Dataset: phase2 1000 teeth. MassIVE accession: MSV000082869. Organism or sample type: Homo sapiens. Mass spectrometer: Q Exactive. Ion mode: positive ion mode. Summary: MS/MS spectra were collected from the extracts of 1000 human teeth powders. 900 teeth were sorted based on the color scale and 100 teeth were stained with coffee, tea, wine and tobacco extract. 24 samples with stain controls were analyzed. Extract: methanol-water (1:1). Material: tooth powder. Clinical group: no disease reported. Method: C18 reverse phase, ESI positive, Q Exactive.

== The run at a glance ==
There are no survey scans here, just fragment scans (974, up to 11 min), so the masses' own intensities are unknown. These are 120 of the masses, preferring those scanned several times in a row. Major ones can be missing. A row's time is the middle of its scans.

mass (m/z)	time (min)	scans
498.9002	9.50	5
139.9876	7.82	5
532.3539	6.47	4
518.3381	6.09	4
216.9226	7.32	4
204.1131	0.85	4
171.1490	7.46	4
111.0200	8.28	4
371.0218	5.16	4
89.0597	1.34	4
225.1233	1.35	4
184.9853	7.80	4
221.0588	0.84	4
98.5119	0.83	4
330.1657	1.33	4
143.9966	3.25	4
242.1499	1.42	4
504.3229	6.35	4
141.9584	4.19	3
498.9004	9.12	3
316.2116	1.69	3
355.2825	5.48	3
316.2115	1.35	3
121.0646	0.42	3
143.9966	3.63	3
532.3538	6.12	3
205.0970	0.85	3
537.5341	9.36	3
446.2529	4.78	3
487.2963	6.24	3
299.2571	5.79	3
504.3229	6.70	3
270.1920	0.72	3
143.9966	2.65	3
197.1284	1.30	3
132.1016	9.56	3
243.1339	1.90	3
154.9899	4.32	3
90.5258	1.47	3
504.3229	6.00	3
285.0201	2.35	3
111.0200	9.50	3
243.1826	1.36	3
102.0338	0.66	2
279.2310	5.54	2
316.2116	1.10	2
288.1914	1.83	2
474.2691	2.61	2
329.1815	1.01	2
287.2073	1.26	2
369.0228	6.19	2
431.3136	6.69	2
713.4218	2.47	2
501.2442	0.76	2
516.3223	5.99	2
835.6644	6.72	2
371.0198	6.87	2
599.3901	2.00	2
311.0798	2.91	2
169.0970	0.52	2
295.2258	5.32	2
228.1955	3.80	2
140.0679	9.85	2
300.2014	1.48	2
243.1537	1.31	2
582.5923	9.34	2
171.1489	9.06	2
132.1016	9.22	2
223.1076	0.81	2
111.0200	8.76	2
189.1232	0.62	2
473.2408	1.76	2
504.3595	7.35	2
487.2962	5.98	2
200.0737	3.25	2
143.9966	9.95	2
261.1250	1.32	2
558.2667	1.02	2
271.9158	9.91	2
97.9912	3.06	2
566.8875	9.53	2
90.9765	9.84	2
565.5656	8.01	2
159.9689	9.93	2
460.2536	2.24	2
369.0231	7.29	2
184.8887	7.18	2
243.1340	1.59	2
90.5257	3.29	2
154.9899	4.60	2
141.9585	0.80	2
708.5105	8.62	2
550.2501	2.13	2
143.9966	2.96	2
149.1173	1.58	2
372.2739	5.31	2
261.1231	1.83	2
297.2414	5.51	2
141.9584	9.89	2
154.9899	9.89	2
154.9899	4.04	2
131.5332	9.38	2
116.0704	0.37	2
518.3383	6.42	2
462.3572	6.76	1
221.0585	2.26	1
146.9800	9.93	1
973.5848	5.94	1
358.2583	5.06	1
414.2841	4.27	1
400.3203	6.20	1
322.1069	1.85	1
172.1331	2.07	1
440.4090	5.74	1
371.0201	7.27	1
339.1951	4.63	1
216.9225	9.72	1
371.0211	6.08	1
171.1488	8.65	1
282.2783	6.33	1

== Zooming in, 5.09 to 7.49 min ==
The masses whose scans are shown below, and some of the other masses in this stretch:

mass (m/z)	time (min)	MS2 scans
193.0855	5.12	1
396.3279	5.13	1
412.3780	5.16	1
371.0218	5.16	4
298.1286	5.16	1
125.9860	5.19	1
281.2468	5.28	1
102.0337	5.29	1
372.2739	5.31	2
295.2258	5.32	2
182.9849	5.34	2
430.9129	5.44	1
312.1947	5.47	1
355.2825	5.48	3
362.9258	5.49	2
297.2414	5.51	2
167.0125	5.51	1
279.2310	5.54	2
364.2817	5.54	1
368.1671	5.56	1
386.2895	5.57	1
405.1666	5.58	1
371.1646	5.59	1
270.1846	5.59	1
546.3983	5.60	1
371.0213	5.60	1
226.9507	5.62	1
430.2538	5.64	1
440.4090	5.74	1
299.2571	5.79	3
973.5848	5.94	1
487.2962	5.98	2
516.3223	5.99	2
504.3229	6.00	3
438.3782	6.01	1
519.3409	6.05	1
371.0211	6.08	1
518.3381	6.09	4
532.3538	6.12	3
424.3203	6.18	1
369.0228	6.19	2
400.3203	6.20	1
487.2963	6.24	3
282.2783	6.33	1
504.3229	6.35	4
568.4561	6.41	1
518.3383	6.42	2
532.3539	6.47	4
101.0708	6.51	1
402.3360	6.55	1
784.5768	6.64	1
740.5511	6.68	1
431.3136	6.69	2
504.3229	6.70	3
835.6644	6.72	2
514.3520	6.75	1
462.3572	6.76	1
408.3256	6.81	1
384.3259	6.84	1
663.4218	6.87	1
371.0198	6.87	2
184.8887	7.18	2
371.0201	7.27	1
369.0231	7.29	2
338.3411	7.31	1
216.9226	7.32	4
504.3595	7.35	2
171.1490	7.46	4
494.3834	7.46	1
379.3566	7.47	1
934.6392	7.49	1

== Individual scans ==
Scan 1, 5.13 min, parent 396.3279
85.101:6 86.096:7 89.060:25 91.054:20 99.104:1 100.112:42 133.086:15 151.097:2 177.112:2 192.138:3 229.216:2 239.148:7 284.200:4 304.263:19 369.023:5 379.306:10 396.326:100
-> By mass alone: 133.086 C6H13O3+, 100.112 C6H14N+, 91.054 C7H7+, 89.060 C4H9O2+, 86.096 C5H12N+, 85.101 C6H13+. Commonly read as 133.086 (polyethylene glycol unit), 91.054 (benzyl or tropylium), 89.060 (polyethylene glycol unit), though other structures fit.

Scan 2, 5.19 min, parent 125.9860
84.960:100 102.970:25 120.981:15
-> Probably not a sample metabolite as such: calcium adduct ion, CaC3H4NO2+. Confidence 0.65.

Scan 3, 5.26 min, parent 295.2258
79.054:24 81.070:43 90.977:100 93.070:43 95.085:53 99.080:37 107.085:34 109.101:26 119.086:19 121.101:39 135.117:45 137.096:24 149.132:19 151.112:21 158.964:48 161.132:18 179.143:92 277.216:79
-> C18H31O3+; most likely C18H30O3 as [M+H]+. No structure assigned. Confidence 0.81.
Peak formulas, by exact mass:
277.216 C18H29O2+ (H2O lost)
179.143 C12H19O+
161.132 C12H17+
151.112 C10H15O+
149.132 C11H17+
137.096 C9H13O+
135.117 C10H15+
121.101 C9H13+
119.086 C9H11+
109.101 C8H13+
107.085 C8H11+
99.080 C6H11O+
95.085 C7H11+
93.070 C7H9+
81.070 C6H9+
79.054 C6H7+

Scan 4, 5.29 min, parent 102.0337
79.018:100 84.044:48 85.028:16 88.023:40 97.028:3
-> Unknown.

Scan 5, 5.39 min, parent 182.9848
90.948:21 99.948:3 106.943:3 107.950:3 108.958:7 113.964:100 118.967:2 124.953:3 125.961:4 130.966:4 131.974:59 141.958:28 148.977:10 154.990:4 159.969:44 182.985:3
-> Probably not a sample metabolite as such: iron adduct ion, FeC5H7N2O2+. Confidence 0.91.

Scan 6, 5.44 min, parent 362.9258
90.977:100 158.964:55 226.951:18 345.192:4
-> Reads as salt cluster ion. Confidence 0.80.

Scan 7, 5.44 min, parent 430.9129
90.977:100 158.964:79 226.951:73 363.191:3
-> Reads as salt cluster ion. Confidence 0.84.

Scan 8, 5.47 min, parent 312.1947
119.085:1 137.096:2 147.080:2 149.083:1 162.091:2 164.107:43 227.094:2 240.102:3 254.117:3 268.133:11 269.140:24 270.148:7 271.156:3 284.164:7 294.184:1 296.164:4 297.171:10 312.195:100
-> [M+H]+ of C20H25NO2; a weak lead is CC1=CC(=O)C(C(C)C)=CC1=Nc1cc(C(C)C)c(O)cc1C or something close to it. Confidence 0.51.
Peak formulas, by exact mass:
312.195 C20H26NO2+ (precursor)
297.171 C19H23NO2+•
296.164 C19H22NO2+ (CH4 lost)
284.164 C18H22NO2+ (C2H4 lost)
270.148 C17H20NO2+ (C3H6 lost)
269.140 C17H19NO2+•
268.133 C17H18NO2+ (C3H8 lost)
254.117 C16H16NO2+ (C4H10 lost)
240.102 C15H14NO2+ (C5H12 lost)
164.107 C10H14NO+
162.091 C10H12NO+
147.080 C10H11O+
137.096 C9H13O+
Structure candidates for C20H25NO2 [M+H]+, most likely first:
CC1=CC(=O)C(C(C)C)=CC1=Nc1cc(C(C)C)c(O)cc1C (0.41)
not listed (0.59)

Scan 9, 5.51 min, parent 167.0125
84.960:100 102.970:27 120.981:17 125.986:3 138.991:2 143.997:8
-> Reads as inorganic or metal-containing ion. Confidence 0.80.

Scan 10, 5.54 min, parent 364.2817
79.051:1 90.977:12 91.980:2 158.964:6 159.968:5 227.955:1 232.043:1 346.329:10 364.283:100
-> The ion is C20H39NNaO3+. This ion alone may not settle the call.

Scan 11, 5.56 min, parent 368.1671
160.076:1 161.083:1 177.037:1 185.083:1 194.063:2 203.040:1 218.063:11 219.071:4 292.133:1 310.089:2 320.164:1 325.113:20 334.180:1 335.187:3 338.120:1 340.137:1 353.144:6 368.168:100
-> C22H26NO2S+; most likely C22H25NO2S as [M+H]+. No structure assigned. Confidence 0.81.
Peak formulas, by exact mass:
368.168 C22H26NO2S+ (precursor)
353.144 C21H23NO2S+•
335.187 C22H25NO2+•
325.113 C19H19NO2S+•
320.164 C21H22NO2+ (CH4S lost)
310.089 C18H16NO2S+ (C4H10 lost)
292.133 C19H18NO2+ (C3H8S lost)
219.071 C12H13NOS+•
218.063 C12H12NOS+
194.063 C10H12NOS+

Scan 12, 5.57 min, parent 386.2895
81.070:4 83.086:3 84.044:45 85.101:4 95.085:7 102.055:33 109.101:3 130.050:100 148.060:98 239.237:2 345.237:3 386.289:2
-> Level 2: C21H39NO5 | [M+H]+ | CCCCCCCCCCCCCCCC(=O)NC(CCC(=O)O)C(=O)O Chain, branch and double-bond positions are not determined.
Peak formulas, by exact mass:
386.289 C21H40NO5+ (precursor)
239.237 C16H31O+
148.060 C5H10NO4+
130.050 C5H8NO3+
109.101 C8H13+
102.055 C4H8NO2+
95.085 C7H11+
85.101 C6H13+
84.044 C4H6NO+
83.086 C6H11+
81.070 C6H9+

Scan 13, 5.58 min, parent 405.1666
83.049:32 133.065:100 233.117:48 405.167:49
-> Best ion formula, uncertain: C23H26NaO5+. This scan alone may not settle the call. Confidence 0.70.
Peak formulas, by exact mass:
405.167 C23H26NaO5+ (precursor)
233.117 C14H17O3+
133.065 C9H9O+
83.049 C5H7O+
Structure candidates for C23H26O5 [M+Na]+, most likely first:
COc1ccc(C2CC(=O)c3c(OC)cc(OC)c(CC=C(C)C)c3O2)cc1 (0.13)
not listed (0.87)

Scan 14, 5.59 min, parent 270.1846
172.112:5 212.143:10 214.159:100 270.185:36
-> C18H24NO+; most likely C18H23NO as [M+H]+. No structure assigned. Confidence 0.88. Likely class: Indoles and derivatives.
Peak formulas, by exact mass:
270.185 C18H24NO+ (precursor)
214.159 C15H20N+ (C3H4O lost)
212.143 C15H18N+ (C3H6O lost)
172.112 C12H14N+ (C6H10O lost)

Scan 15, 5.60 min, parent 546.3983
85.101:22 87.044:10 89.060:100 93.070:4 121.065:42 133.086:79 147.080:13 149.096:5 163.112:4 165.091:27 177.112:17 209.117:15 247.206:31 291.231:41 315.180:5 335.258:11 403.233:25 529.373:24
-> [M+NH4]+ of C29H52O8; a weak lead is CCCCCCCCCc1ccc(OCCOCCOCCOCCOCCOCCOCCO)cc1 or something close to it. Confidence 0.52. Likely class: Benzene and substituted derivatives.
Peak formulas, by exact mass:
529.373 C29H53O8+ (NH3 lost)
403.233 C20H35O8+
315.180 C16H27O6+
291.231 C19H31O2+
247.206 C17H27O+
209.117 C12H17O3+
165.091 C10H13O2+
163.112 C11H15O+
149.096 C10H13O+
147.080 C10H11O+
121.065 C8H9O+
87.044 C4H7O2+
85.101 C6H13+
Structure candidates for C29H52O8 [M+NH4]+, most likely first:
CCCCCCCCCc1ccc(OCCOCCOCCOCCOCCOCCOCCO)cc1 (0.22)
CCCCCCC(C)(C)c1ccc(OCCOCCOCCOCCOCCOCCOCCO)cc1 (0.18)
not listed (0.60)

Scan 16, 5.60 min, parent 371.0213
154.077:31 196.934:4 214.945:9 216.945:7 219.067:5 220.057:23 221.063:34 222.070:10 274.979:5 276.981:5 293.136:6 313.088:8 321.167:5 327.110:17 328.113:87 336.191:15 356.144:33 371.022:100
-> Reads as inorganic or metal-containing ion. This scan alone may not settle the call. Confidence 0.56.

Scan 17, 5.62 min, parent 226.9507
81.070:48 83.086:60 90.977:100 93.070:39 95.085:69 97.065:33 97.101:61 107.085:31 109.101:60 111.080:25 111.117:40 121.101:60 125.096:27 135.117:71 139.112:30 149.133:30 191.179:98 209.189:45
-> Reads as salt cluster ion. This scan alone may not settle the call. Confidence 0.92.

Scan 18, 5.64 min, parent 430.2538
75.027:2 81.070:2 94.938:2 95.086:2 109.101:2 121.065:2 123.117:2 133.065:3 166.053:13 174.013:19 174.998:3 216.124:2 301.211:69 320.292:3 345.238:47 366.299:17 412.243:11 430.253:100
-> Appears at about the same time as scan 12, and together they fit one molecule, C21H39NO5, as [M+H]+ there and [M+2Na-H]+ here. From this scan alone: Neutral losses: H2O to 412.243, C5H7NO3 to 301.211.

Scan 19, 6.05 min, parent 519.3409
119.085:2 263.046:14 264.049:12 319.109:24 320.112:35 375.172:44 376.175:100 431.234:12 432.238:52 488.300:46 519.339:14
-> Neutral losses: CH5N to 488.300. Tentative formulas, best first: C29H47N2O6+ 0.15.

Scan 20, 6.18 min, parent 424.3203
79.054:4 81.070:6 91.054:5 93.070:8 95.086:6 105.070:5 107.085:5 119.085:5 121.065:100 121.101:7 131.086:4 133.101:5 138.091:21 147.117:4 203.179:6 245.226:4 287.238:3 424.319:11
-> C28H42NO2+; most likely C28H41NO2 as [M+H]+. No structure assigned. Confidence 0.98. Likely class: Phenols.
Peak formulas, by exact mass:
424.319 C28H42NO2+ (precursor)
203.179 C15H23+
138.091 C8H12NO+
133.101 C10H13+
121.101 C9H13+
121.065 C8H9O+
119.085 C9H11+
107.085 C8H11+
105.070 C8H9+
95.086 C7H11+
93.070 C7H9+
91.054 C7H7+
81.070 C6H9+
79.054 C6H7+

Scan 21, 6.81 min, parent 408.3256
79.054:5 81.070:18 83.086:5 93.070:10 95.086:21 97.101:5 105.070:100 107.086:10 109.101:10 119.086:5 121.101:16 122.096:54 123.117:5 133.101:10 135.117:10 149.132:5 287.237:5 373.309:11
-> C28H42NO+; most likely C28H41NO as [M+H]+. No structure assigned. Confidence 0.93.
Peak formulas, by exact mass:
287.237 C20H31O+
149.132 C11H17+
135.117 C10H15+
133.101 C10H13+
123.117 C9H15+
122.096 C8H12N+
121.101 C9H13+
119.086 C9H11+
109.101 C8H13+
107.086 C8H11+
105.070 C8H9+
97.101 C7H13+
95.086 C7H11+
93.070 C7H9+
83.086 C6H11+
81.070 C6H9+
79.054 C6H7+

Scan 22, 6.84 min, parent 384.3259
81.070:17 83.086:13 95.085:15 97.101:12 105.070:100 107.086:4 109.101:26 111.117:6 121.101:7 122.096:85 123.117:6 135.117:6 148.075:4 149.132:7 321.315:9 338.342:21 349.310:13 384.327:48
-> C26H42NO+; most likely C26H41NO as [M+H]+. No structure assigned. Confidence 0.72. Likely class: Fatty Acyls.
Peak formulas, by exact mass:
384.327 C26H42NO+ (precursor)
149.132 C11H17+
135.117 C10H15+
123.117 C9H15+
122.096 C8H12N+
121.101 C9H13+
111.117 C8H15+
109.101 C8H13+
105.070 C8H9+
97.101 C7H13+
95.085 C7H11+
83.086 C6H11+
81.070 C6H9+

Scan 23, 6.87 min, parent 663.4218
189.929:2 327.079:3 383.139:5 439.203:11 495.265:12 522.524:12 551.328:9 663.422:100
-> The ion is C39H60NaO7+. This ion alone may not settle the call.

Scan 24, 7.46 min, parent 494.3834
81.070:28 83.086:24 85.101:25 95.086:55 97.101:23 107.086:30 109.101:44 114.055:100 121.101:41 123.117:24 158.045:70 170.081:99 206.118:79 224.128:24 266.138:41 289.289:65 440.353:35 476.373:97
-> C29H52NO5+; most likely C29H51NO5 as [M+H]+. No structure assigned. Confidence 0.86.
Peak formulas, by exact mass:
476.373 C29H50NO4+ (H2O lost)
440.353 C29H46NO2+ (3 H2O lost)
289.289 C21H37+
266.138 C14H20NO4+
224.128 C12H18NO3+
206.118 C12H16NO2+
170.081 C8H12NO3+
158.045 C6H8NO4+
123.117 C9H15+
121.101 C9H13+
114.055 C5H8NO2+
109.101 C8H13+
107.086 C8H11+
97.101 C7H13+
95.086 C7H11+
85.101 C6H13+
83.086 C6H11+
81.070 C6H9+

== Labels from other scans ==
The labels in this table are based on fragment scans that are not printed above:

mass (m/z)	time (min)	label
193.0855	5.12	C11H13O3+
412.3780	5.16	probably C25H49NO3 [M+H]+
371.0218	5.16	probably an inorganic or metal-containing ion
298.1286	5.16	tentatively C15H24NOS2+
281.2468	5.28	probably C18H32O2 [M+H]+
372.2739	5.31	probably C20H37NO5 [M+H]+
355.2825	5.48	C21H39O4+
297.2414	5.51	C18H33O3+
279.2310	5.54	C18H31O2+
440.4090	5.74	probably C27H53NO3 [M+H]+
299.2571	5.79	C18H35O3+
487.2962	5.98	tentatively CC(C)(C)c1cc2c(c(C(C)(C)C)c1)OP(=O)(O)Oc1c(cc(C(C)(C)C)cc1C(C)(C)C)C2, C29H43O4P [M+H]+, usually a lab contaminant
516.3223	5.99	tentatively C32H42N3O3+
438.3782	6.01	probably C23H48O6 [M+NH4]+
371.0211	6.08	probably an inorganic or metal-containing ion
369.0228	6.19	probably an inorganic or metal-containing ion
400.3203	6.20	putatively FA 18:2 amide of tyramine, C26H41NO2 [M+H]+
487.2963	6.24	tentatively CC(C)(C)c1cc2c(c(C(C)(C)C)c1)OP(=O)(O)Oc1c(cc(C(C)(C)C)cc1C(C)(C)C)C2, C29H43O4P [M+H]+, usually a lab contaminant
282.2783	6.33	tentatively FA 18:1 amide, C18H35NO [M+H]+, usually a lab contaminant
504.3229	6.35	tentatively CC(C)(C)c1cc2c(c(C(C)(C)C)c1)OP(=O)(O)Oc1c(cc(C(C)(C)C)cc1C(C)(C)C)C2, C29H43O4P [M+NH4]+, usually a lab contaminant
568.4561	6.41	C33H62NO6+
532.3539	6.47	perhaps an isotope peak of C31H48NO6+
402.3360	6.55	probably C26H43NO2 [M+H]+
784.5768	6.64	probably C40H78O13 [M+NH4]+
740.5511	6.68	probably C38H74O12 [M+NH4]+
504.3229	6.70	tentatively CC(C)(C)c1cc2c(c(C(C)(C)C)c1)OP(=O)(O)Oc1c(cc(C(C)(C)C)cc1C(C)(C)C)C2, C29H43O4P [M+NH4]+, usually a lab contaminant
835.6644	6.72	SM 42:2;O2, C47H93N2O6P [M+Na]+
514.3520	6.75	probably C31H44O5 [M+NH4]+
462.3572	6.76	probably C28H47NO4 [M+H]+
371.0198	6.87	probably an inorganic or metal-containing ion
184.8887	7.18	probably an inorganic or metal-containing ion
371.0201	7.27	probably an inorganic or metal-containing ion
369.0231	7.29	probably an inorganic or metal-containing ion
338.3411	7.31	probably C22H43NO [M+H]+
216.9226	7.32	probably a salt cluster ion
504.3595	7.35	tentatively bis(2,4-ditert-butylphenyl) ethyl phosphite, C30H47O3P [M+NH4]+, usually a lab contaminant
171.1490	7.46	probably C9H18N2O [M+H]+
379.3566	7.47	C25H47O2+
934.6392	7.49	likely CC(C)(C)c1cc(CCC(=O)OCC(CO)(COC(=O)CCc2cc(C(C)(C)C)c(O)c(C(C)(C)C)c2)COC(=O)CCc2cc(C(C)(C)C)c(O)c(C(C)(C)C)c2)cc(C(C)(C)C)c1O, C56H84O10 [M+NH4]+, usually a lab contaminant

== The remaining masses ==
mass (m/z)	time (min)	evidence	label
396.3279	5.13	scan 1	unknown
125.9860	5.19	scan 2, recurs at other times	probably a calcium adduct ion (perhaps background, or a peak's tail)
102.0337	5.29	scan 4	unknown
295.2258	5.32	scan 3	probably C18H30O3 [M+H]+
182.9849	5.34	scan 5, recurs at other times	probably an iron adduct ion (perhaps background, or a peak's tail)
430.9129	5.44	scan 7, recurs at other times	probably a salt cluster ion (perhaps background, or a peak's tail)
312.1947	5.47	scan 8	tentatively CC1=CC(=O)C(C(C)C)=CC1=Nc1cc(C(C)C)c(O)cc1C or an isomer, C20H25NO2 [M+H]+
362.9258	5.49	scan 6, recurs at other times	probably a salt cluster ion (perhaps background, or a peak's tail)
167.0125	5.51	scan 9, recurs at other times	probably an inorganic or metal-containing ion (perhaps background, or a peak's tail)
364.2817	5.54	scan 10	probably C20H39NNaO3+
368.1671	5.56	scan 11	probably C22H25NO2S [M+H]+
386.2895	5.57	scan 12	putatively CCCCCCCCCCCCCCCC(=O)NC(CCC(=O)O)C(=O)O or an isomer, C21H39NO5 [M+H]+
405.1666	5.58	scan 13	tentatively C23H26NaO5+
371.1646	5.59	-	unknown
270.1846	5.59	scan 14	probably C18H23NO [M+H]+
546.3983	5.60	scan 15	tentatively CCCCCCCCCc1ccc(OCCOCCOCCOCCOCCOCCOCCO)cc1 or an isomer, C29H52O8 [M+NH4]+, usually a lab contaminant
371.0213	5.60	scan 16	probably an inorganic or metal-containing ion
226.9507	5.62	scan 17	probably a salt cluster ion
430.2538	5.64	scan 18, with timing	probably [M+2Na-H]+ of the molecule that gives 386.2895 (putatively CCCCCCCCCCCCCCCC(=O)NC(CCC(=O)O)C(=O)O or an isomer)
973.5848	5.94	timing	probably [2M+H]+ of the molecule that gives 487.2962 (C29H43O4P), usually a lab contaminant
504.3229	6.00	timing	probably [M+NH4]+ of the molecule that gives 487.2962 (C29H43O4P), usually a lab contaminant
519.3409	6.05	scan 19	unknown
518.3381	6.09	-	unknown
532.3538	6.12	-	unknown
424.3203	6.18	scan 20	probably C28H41NO2 [M+H]+
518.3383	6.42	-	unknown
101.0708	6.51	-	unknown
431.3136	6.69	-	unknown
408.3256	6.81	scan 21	probably C28H41NO [M+H]+
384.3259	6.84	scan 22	probably C26H41NO [M+H]+
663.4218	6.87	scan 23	probably C39H60NaO7+
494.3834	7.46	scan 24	probably C29H51NO5 [M+H]+

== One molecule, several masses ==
- At 5.57 min, 2 masses probably come from one molecule, putatively CCCCCCCCCCCCCCCC(=O)NC(CCC(=O)O)C(=O)O or an isomer (C21H39NO5): 386.2895 [M+H]+ and 430.2538 [M+2Na-H]+.
- At 5.98 min, 3 masses probably come from one molecule, tentatively CC(C)(C)c1cc2c(c(C(C)(C)C)c1)OP(=O)(O)Oc1c(cc(C(C)(C)C)cc1C(C)(C)C)C2 (C29H43O4P), usually a lab contaminant: 487.2962 [M+H]+, 504.3229 [M+NH4]+ and 973.5848 [2M+H]+.